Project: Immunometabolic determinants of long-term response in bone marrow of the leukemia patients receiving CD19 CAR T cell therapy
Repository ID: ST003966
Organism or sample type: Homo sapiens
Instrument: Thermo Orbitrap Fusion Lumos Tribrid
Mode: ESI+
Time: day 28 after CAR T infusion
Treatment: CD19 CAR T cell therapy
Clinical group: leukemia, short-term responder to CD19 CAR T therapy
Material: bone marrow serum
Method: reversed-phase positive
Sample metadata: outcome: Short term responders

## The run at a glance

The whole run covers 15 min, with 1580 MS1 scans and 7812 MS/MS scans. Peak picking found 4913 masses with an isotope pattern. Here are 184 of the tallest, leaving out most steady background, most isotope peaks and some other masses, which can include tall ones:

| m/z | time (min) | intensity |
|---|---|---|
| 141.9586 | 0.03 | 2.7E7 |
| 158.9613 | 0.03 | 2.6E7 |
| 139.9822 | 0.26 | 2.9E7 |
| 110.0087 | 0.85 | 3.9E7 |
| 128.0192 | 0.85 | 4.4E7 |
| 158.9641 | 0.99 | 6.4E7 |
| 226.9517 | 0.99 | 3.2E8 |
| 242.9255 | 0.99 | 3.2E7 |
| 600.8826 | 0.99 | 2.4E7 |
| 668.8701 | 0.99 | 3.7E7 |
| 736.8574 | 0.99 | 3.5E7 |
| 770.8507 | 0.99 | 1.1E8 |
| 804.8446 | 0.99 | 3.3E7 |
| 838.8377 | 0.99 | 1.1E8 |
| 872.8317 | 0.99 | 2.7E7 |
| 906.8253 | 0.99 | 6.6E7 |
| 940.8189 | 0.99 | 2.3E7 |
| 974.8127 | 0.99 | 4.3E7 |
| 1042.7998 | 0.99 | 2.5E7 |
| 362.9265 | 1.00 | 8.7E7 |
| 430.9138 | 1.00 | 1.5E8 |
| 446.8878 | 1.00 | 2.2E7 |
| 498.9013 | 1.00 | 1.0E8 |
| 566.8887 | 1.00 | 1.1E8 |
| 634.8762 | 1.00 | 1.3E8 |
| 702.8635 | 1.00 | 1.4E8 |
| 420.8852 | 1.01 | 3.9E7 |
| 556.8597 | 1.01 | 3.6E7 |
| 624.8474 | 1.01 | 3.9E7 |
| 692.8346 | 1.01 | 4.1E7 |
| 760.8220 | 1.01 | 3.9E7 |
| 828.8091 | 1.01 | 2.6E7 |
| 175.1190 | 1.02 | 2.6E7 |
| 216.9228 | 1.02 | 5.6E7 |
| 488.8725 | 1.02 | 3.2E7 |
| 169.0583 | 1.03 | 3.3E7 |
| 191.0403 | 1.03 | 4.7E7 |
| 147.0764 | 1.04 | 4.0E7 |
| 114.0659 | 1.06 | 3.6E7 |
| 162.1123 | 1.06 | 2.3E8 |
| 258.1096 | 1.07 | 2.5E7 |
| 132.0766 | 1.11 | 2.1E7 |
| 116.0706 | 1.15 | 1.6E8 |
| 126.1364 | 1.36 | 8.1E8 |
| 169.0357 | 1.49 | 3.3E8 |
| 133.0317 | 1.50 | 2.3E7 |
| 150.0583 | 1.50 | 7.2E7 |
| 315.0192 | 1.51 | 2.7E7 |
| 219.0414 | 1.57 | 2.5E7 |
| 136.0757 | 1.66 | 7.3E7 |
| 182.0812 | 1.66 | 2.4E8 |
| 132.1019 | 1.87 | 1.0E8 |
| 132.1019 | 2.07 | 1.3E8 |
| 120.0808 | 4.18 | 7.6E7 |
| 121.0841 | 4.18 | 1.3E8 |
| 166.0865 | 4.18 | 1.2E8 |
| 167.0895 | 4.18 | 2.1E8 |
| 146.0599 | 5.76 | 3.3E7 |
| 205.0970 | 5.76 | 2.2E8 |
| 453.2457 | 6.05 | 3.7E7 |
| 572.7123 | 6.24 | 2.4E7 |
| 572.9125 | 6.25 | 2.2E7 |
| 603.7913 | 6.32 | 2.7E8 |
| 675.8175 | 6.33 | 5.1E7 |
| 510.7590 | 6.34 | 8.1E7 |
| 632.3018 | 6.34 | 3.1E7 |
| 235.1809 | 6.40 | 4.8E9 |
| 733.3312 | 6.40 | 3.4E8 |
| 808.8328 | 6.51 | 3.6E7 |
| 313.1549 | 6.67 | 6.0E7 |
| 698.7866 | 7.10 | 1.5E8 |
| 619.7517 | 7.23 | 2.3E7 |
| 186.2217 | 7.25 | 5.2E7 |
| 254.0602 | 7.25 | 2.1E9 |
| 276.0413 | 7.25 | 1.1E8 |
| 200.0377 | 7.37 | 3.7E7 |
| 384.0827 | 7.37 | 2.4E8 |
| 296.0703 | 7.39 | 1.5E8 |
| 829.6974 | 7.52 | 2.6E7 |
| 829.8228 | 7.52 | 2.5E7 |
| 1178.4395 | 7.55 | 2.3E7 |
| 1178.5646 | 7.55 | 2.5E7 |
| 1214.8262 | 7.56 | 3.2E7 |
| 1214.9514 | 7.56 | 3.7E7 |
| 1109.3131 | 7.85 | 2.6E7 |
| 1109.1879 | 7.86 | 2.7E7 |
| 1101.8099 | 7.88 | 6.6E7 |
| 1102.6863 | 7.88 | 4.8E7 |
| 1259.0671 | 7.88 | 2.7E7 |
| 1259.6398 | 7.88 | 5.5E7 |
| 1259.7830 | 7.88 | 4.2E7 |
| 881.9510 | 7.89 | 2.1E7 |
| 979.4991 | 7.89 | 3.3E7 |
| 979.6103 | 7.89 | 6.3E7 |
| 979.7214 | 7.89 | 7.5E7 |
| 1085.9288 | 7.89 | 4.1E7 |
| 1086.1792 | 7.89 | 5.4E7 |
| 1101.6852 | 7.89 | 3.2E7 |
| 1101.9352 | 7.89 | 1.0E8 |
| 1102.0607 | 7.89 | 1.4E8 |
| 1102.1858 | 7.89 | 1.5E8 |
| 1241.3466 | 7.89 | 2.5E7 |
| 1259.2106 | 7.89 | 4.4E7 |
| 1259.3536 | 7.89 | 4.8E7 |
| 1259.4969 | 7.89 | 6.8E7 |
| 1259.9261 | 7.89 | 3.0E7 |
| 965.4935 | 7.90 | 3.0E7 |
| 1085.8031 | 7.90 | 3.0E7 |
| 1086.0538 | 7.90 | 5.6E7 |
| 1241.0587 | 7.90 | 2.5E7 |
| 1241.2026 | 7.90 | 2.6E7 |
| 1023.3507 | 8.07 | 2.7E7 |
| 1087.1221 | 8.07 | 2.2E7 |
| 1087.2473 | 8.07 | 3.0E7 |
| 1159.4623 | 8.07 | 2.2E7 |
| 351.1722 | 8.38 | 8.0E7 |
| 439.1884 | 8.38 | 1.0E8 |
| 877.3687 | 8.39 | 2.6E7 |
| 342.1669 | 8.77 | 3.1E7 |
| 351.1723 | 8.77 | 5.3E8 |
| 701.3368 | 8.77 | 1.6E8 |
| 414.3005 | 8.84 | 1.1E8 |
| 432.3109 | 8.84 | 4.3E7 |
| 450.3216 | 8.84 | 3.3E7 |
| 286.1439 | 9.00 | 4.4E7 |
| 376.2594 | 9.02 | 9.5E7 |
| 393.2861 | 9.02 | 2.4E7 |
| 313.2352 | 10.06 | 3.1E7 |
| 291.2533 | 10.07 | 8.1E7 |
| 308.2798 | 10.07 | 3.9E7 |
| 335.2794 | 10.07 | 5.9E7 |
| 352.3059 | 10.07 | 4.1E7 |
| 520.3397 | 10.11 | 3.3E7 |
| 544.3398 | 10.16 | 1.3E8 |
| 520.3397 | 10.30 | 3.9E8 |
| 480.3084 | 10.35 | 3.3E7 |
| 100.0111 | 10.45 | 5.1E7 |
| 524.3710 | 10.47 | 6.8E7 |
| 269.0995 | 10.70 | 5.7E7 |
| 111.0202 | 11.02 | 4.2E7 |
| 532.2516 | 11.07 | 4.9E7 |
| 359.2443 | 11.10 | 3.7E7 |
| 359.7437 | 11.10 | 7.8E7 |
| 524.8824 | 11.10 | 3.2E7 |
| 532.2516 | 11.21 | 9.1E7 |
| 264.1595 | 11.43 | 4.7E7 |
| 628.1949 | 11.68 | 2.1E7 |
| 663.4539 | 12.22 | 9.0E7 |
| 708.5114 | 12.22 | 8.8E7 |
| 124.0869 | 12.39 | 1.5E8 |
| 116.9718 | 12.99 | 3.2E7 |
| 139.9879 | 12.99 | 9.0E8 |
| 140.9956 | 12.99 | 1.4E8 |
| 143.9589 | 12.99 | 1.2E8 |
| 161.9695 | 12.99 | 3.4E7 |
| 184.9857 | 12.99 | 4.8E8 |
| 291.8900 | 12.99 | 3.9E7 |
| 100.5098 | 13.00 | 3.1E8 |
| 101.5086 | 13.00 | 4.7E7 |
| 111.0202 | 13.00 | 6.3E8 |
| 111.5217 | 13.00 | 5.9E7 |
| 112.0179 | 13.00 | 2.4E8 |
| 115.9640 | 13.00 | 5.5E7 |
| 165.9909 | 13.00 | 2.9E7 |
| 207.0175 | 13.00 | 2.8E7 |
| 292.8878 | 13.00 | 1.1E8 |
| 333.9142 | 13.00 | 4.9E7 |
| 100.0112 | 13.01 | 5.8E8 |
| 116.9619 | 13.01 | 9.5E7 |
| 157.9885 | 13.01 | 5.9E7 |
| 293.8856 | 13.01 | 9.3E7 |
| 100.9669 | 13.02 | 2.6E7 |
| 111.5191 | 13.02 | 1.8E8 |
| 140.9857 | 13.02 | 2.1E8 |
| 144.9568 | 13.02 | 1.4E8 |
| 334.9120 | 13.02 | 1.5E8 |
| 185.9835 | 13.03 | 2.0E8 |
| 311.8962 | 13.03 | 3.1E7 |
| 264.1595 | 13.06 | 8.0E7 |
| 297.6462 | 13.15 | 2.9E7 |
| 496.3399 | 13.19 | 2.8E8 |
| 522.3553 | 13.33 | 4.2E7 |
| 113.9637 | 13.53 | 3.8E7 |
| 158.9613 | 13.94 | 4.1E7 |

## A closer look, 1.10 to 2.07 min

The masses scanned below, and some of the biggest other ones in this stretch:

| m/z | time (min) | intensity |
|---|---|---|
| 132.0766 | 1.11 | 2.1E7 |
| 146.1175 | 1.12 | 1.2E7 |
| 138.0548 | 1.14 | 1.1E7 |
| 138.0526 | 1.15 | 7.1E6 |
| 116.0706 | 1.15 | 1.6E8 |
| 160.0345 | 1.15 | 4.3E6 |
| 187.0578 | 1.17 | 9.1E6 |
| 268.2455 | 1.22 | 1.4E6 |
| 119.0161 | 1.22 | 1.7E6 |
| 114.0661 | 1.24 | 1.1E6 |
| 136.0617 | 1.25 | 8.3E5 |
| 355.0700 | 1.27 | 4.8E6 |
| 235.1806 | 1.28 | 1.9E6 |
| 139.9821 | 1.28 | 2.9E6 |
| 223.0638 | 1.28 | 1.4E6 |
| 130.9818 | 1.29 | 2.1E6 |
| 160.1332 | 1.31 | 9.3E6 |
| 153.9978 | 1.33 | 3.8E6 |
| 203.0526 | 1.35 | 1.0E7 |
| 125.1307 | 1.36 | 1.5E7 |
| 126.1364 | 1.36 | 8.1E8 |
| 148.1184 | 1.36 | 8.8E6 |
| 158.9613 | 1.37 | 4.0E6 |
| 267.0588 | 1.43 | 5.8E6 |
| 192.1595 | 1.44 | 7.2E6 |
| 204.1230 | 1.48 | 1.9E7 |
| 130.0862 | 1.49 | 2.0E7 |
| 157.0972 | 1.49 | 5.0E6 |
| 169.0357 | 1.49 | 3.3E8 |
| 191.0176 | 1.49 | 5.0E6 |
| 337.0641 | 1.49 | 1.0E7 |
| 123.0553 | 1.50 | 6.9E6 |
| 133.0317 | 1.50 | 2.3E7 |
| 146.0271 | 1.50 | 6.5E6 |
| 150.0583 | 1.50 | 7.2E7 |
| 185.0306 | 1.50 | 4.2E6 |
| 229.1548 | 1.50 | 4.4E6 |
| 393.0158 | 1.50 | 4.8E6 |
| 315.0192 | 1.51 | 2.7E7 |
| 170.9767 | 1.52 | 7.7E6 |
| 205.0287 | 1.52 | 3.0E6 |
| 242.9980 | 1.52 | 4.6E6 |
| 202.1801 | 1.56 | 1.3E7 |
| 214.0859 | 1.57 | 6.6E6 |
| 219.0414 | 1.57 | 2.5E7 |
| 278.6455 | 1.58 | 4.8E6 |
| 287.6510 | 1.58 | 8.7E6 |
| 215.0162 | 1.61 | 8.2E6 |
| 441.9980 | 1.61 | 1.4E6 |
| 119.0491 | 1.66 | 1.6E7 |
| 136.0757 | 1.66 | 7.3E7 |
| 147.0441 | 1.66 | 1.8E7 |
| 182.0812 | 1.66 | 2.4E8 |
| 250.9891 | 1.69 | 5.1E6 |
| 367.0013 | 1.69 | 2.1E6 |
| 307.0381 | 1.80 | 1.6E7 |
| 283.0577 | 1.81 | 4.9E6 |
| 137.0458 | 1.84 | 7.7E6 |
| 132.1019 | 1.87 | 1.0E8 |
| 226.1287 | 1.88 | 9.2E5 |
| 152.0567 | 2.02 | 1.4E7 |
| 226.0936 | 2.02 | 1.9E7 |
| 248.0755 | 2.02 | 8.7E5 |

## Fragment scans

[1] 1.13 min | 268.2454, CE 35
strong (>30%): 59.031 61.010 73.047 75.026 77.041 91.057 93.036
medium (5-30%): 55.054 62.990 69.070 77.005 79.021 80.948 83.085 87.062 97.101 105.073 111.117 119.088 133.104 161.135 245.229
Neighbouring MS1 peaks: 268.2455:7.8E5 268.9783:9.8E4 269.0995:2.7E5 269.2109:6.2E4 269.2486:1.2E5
Fragments with one fitting formula: 55.054 C4H7+.

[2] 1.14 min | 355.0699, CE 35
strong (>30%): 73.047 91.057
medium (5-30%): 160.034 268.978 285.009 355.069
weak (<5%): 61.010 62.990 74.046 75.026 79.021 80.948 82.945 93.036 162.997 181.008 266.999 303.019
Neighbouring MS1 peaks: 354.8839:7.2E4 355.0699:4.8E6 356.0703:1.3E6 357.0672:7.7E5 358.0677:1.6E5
Likely siloxane background ion.

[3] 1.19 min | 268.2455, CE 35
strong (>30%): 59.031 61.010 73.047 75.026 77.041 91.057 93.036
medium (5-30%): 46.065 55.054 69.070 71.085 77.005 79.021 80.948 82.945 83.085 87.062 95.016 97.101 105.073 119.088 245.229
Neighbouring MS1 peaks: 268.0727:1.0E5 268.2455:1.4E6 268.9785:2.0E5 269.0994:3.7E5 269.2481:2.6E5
Fragments with one fitting formula: 55.054 C4H7+, 46.065 C2H8N+.

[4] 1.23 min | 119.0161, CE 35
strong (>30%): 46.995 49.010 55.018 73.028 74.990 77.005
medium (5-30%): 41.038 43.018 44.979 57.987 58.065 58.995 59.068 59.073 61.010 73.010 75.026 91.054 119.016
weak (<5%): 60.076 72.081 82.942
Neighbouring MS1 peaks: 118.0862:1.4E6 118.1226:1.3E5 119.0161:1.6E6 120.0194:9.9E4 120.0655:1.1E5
Precursor ion composition C4H7O2S+; no structure assigned.
Peaks: 119.016 C4H7O2S+ precursor; 77.005 C2H5OS+ loss of C2H2O; 75.026 C3H7S+ loss of CO2; 74.990 C2H3OS+ loss of C2H4O; 73.028 C3H5O2+ loss of CH2S; 73.010 C3H5S+ loss of CH2O2; 61.010 C2H5S+ loss of C2H2O2; 58.995 C2H3S+ loss of C2H4O2; 55.018 C3H3O+ loss of CH4OS; 49.010 CH5S+ loss of C3H2O2; 46.995 CH3S+ loss of C3H4O2; 44.979 CHS+ loss of C3H6O2; 43.018 C2H3O+ loss of C2H4OS; 41.038 C3H5+ loss of CH2O2S

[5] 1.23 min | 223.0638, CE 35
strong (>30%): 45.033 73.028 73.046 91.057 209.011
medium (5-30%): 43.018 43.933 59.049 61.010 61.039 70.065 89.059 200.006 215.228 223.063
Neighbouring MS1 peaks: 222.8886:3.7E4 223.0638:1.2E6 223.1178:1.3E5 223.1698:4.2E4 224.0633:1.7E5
Likely metal adduct ion. A better scan would help confirm this.

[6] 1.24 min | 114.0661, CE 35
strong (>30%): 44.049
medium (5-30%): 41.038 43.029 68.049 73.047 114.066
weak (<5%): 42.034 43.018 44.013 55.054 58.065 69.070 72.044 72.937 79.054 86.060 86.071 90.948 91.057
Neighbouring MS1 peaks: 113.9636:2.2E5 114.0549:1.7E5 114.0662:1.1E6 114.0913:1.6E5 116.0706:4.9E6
[M+H]+ of C4H7N3O; a weak lead is Creatinine, CN1CC(=O)NC1=N or something close to it.
Peaks: 114.066 C4H8N3O+ precursor; 44.049 C2H6N+ loss of C2H2N2O; 41.038 C3H5+ loss of CH3N3O
Structure candidates for C4H7N3O [M+H]+, most likely first: Creatinine, CN1CC(=O)NC1=N (34%); not listed (66%)

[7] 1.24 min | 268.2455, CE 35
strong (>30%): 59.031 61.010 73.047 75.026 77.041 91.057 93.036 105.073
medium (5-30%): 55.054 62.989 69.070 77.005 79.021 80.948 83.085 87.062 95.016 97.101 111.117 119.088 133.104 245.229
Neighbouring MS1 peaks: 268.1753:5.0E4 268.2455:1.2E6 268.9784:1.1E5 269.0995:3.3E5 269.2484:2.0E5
Fragments with one fitting formula: 55.054 C4H7+.

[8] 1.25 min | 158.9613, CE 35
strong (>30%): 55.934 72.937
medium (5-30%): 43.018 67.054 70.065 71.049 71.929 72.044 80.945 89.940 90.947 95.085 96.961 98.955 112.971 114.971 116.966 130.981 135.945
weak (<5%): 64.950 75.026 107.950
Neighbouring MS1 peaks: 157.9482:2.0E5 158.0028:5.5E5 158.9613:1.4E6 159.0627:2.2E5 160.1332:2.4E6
Likely salt cluster ion.

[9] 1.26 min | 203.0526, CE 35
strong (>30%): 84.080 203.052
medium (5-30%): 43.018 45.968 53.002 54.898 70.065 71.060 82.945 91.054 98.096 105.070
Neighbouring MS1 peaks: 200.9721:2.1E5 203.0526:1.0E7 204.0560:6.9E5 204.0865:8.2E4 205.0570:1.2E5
Fragments with one fitting formula: 105.070 C8H9+, 91.054 C7H7+, 71.060 C3H7N2+, 43.018 C2H3O+.

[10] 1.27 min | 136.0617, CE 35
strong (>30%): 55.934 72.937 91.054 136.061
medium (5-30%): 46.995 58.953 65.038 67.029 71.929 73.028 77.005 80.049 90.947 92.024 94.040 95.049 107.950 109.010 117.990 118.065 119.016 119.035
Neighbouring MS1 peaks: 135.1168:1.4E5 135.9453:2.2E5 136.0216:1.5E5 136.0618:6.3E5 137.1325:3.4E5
Ion formula C5H6N5+; adduct and structure open. Much of the strong signal is not assigned to this ion.

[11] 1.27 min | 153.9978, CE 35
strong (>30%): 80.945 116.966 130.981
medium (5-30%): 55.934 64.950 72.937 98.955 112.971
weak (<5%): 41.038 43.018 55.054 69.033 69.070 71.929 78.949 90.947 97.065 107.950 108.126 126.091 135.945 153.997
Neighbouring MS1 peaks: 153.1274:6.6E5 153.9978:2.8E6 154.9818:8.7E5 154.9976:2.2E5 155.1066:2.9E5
Likely inorganic or metal-containing ion.

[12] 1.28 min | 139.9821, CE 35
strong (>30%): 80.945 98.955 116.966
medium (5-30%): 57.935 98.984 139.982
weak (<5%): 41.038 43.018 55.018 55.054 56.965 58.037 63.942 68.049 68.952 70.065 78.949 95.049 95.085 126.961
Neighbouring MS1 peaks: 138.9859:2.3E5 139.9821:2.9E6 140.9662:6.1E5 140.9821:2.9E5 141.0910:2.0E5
Likely inorganic or metal-containing ion.

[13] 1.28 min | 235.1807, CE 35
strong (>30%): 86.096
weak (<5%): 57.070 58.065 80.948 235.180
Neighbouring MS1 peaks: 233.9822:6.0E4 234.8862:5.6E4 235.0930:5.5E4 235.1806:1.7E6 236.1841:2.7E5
Ion C14H23N2O+, likely [M+H]+ of C14H22N2O; structure open.
Peaks: 235.180 C14H23N2O+ precursor; 86.096 C5H12N+

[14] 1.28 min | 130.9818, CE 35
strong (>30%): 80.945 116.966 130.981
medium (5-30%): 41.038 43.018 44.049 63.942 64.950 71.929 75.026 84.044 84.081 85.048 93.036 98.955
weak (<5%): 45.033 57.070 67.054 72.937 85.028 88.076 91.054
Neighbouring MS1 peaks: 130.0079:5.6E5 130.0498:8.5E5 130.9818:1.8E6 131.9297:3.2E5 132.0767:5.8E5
Neutral losses: CH4O to 98.955.

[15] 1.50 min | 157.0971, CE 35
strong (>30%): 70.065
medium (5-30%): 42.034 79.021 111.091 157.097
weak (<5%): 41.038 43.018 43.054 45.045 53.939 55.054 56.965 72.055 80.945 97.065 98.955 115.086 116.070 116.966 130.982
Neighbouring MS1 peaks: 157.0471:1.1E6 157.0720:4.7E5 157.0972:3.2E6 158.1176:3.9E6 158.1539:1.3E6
Ion C7H13N2O2+, likely [M+H]+ of C7H12N2O2; structure open.
Peaks: 157.097 C7H13N2O2+ precursor; 111.091 C6H11N2+ loss of CH2O2; 70.065 C4H8N+ loss of C3H5NO2; 42.034 C2H4N+
Structure candidates for C7H12N2O2 [M+H]+, most likely first: CC(=O)NC1CCCNC1=O (7%); 1-acetylpyrrolidine-2-carboxamide, CC(=O)N1CCCC1C(N)=O (4%); not listed (89%)

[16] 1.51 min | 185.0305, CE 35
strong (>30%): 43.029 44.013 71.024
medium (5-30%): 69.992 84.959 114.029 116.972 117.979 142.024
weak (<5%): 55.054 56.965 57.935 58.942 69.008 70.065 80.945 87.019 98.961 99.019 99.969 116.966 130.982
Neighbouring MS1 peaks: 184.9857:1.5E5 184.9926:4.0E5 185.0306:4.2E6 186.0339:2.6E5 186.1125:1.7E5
Ion C5H5N4O4+, likely [M+H]+ of C5H4N4O4; structure open.
Peaks: 142.024 C4H4N3O3+ loss of HNCO; 114.029 C3H4N3O2+ loss of C2HNO2; 71.024 C2H3N2O+; 69.992 C2NO2+; 44.013 CH2NO+
Structure candidates for C5H4N4O4 [M+H]+, most likely first: 5-Hydroxyisourate, O=C1N=C(O)C2(O)NC(O)=NC2=N1 (37%); not listed (63%)

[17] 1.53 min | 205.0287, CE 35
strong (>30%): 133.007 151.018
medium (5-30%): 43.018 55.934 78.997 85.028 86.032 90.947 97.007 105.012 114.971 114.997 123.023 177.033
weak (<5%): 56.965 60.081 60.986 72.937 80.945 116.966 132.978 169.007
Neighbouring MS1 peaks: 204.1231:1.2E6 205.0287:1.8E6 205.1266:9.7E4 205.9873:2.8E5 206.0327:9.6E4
Fragments with one fitting formula: 85.028 C4H5O2+, 43.018 C2H3O+.

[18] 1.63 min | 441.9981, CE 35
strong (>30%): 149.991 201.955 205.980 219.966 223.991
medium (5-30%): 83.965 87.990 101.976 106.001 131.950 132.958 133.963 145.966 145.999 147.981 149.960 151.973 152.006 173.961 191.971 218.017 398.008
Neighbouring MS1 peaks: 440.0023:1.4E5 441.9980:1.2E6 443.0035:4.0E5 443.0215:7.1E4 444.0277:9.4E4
Neutral losses: CO2 to 398.008.

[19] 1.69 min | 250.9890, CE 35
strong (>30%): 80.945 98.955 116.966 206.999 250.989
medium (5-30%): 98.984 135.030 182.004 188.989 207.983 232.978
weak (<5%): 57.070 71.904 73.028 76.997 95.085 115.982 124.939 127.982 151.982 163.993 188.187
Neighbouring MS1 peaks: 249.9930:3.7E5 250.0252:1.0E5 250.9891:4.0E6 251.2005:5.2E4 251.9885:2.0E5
Likely inorganic or metal-containing ion.

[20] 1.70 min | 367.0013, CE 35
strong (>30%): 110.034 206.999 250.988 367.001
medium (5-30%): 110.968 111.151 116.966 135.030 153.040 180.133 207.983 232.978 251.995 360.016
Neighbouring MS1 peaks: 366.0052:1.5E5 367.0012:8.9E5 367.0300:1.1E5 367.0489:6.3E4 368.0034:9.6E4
Tentative formulas, best first: C9H11N4O8S2+ 0.23. Fragments with one fitting formula: 135.030 C5H3N4O+, 110.034 C4H4N3O+.

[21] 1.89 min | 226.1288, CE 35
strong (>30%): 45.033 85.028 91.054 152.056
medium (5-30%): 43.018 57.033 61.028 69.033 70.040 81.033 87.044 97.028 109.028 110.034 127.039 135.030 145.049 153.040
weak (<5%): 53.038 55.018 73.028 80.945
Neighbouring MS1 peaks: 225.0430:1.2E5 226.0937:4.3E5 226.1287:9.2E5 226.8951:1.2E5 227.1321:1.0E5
Best ion formula, uncertain: C8H20NO6+.
Peaks: 145.049 C6H9O4+; 127.039 C6H7O3+; 109.028 C6H5O2+; 97.028 C5H5O2+; 91.054 C7H7+; 87.044 C4H7O2+; 85.028 C4H5O2+; 81.033 C5H5O+; 69.033 C4H5O+; 61.028 C2H5O2+; 57.033 C3H5O+; 55.018 C3H3O+; 45.033 C2H5O+; 43.018 C2H3O+
Structure candidates for C8H16O6 [M+NH4]+, most likely first: Eleutheroside C, CCOC1OC(CO)C(O)C(O)C1O (40%); not listed (60%)

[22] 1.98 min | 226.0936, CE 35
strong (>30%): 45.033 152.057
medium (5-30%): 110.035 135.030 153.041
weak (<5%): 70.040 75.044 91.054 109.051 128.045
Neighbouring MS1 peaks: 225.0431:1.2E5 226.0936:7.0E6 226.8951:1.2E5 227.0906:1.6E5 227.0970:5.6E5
[M+H]+ of Acyclovir (C8H11N5O3); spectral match. Nc1nc2c(ncn2COCCO)c(=O)[nH]1. Compound class: Imidazopyrimidines.
Peaks: 153.041 C5H5N4O2+ loss of C3H7NO; 152.057 C5H6N5O+ protonated guanine; 135.030 C5H3N4O+ loss of C3H9NO2; 128.045 C4H6N3O2+ loss of C4H6N2O; 110.035 C4H4N3O+

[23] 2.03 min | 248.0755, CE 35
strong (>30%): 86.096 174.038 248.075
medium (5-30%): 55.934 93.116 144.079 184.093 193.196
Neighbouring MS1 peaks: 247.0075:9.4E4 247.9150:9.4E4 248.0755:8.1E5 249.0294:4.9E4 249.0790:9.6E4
Appears at about the same time as scan 22, and together they fit one molecule, C8H11N5O3, as [M+H]+ there and [M+Na]+ here. So this ion is probably C8H11N5NaO3+.

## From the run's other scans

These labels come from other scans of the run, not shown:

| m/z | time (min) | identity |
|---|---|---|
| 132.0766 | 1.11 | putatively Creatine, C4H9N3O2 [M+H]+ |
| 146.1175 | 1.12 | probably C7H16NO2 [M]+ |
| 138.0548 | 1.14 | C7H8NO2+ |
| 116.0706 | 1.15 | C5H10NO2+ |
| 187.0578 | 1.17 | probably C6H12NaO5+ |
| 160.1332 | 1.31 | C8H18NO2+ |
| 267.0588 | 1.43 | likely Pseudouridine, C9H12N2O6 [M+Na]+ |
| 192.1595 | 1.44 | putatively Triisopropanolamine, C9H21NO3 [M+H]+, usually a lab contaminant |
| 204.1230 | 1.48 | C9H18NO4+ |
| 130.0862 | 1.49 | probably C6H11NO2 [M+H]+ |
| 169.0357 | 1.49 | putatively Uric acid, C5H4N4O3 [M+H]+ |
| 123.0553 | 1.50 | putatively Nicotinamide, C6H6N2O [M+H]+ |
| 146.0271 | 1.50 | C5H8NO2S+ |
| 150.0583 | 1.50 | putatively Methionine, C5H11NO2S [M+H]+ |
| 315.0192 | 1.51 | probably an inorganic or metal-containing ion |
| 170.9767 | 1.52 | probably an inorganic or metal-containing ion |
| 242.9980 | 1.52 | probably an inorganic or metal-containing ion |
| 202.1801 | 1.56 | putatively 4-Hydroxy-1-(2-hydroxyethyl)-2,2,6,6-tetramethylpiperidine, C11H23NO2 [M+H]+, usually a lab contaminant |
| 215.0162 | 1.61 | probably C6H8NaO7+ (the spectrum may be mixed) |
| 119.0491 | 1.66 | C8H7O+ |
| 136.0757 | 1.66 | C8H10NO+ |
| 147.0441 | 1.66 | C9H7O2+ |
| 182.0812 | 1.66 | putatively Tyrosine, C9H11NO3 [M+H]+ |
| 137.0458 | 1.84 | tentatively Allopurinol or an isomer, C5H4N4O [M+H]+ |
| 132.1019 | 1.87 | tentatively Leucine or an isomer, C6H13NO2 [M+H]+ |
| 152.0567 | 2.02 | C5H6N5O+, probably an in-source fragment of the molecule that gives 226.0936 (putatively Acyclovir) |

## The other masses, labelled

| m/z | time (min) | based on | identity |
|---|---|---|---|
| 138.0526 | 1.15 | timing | probably [M+Na]+ of the molecule that gives 116.0706 (C5H9NO2) |
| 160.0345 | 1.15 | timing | probably [M+2Na-H]+ of the molecule that gives 116.0706 (C5H9NO2) |
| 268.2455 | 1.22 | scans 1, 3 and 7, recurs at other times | unlabelled (perhaps background, or a peak's tail) |
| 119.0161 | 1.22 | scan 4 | C4H7O2S+ |
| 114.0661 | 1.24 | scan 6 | tentatively Creatinine or an isomer, C4H7N3O [M+H]+ |
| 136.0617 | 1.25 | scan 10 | probably C5H6N5+ (the spectrum may be mixed) |
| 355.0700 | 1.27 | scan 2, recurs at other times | probably a siloxane background ion (perhaps background, or a peak's tail) |
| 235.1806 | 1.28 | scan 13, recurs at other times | probably C14H22N2O [M+H]+ (perhaps background, or a peak's tail) |
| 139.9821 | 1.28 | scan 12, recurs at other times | probably an inorganic or metal-containing ion (perhaps background, or a peak's tail) |
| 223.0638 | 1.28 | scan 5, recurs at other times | probably a metal adduct ion (perhaps background, or a peak's tail) |
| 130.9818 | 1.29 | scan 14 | unlabelled |
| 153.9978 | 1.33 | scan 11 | probably an inorganic or metal-containing ion |
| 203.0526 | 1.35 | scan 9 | unlabelled |
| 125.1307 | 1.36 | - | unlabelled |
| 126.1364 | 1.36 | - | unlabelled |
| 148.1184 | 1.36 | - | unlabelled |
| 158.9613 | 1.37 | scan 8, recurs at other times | probably a salt cluster ion (perhaps background, or a peak's tail) |
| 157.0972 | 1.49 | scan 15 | probably C7H12N2O2 [M+H]+ |
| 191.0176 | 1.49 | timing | probably [M+Na]+ of the molecule that gives 169.0357 (putatively Uric acid) |
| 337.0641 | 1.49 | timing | probably [2M+H]+ of the molecule that gives 169.0357 (putatively Uric acid) |
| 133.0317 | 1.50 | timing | probably [M+H-NH3]+ of the molecule that gives 150.0583 (putatively Methionine) |
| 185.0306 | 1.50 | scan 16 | probably C5H4N4O4 [M+H]+ |
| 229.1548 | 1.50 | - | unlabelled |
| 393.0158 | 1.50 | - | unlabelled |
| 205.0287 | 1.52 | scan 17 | unlabelled |
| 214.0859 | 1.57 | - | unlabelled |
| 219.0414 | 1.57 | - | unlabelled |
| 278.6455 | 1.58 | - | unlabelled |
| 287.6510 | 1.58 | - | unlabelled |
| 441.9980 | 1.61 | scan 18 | unlabelled |
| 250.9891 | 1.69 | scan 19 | probably an inorganic or metal-containing ion |
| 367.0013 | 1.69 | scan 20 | unlabelled |
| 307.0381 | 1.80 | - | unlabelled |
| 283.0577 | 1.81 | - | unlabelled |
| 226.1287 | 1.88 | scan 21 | tentatively C8H20NO6+ |
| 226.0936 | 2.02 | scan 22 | putatively Acyclovir, C8H11N5O3 [M+H]+ |
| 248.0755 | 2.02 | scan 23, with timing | probably [M+Na]+ of the molecule that gives 226.0936 (putatively Acyclovir) |

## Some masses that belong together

- At 1.15 min, 3 masses probably come from one molecule, C5H9NO2: 116.0706 [M+H]+, 138.0526 [M+Na]+ and 160.0345 [M+2Na-H]+.
- At 1.49 min, 3 masses probably come from one molecule, putatively Uric acid (C5H4N4O3): 169.0357 [M+H]+, 191.0176 [M+Na]+ and 337.0641 [2M+H]+.
- At 1.50 min, 2 masses probably come from one molecule, putatively Methionine (C5H11NO2S): 150.0583 [M+H]+ and 133.0317 [M+H-NH3]+.
- At 2.02 min, 3 masses probably come from one molecule, putatively Acyclovir (C8H11N5O3): 226.0936 [M+H]+, 248.0755 [M+Na]+ and 152.0567 fragment.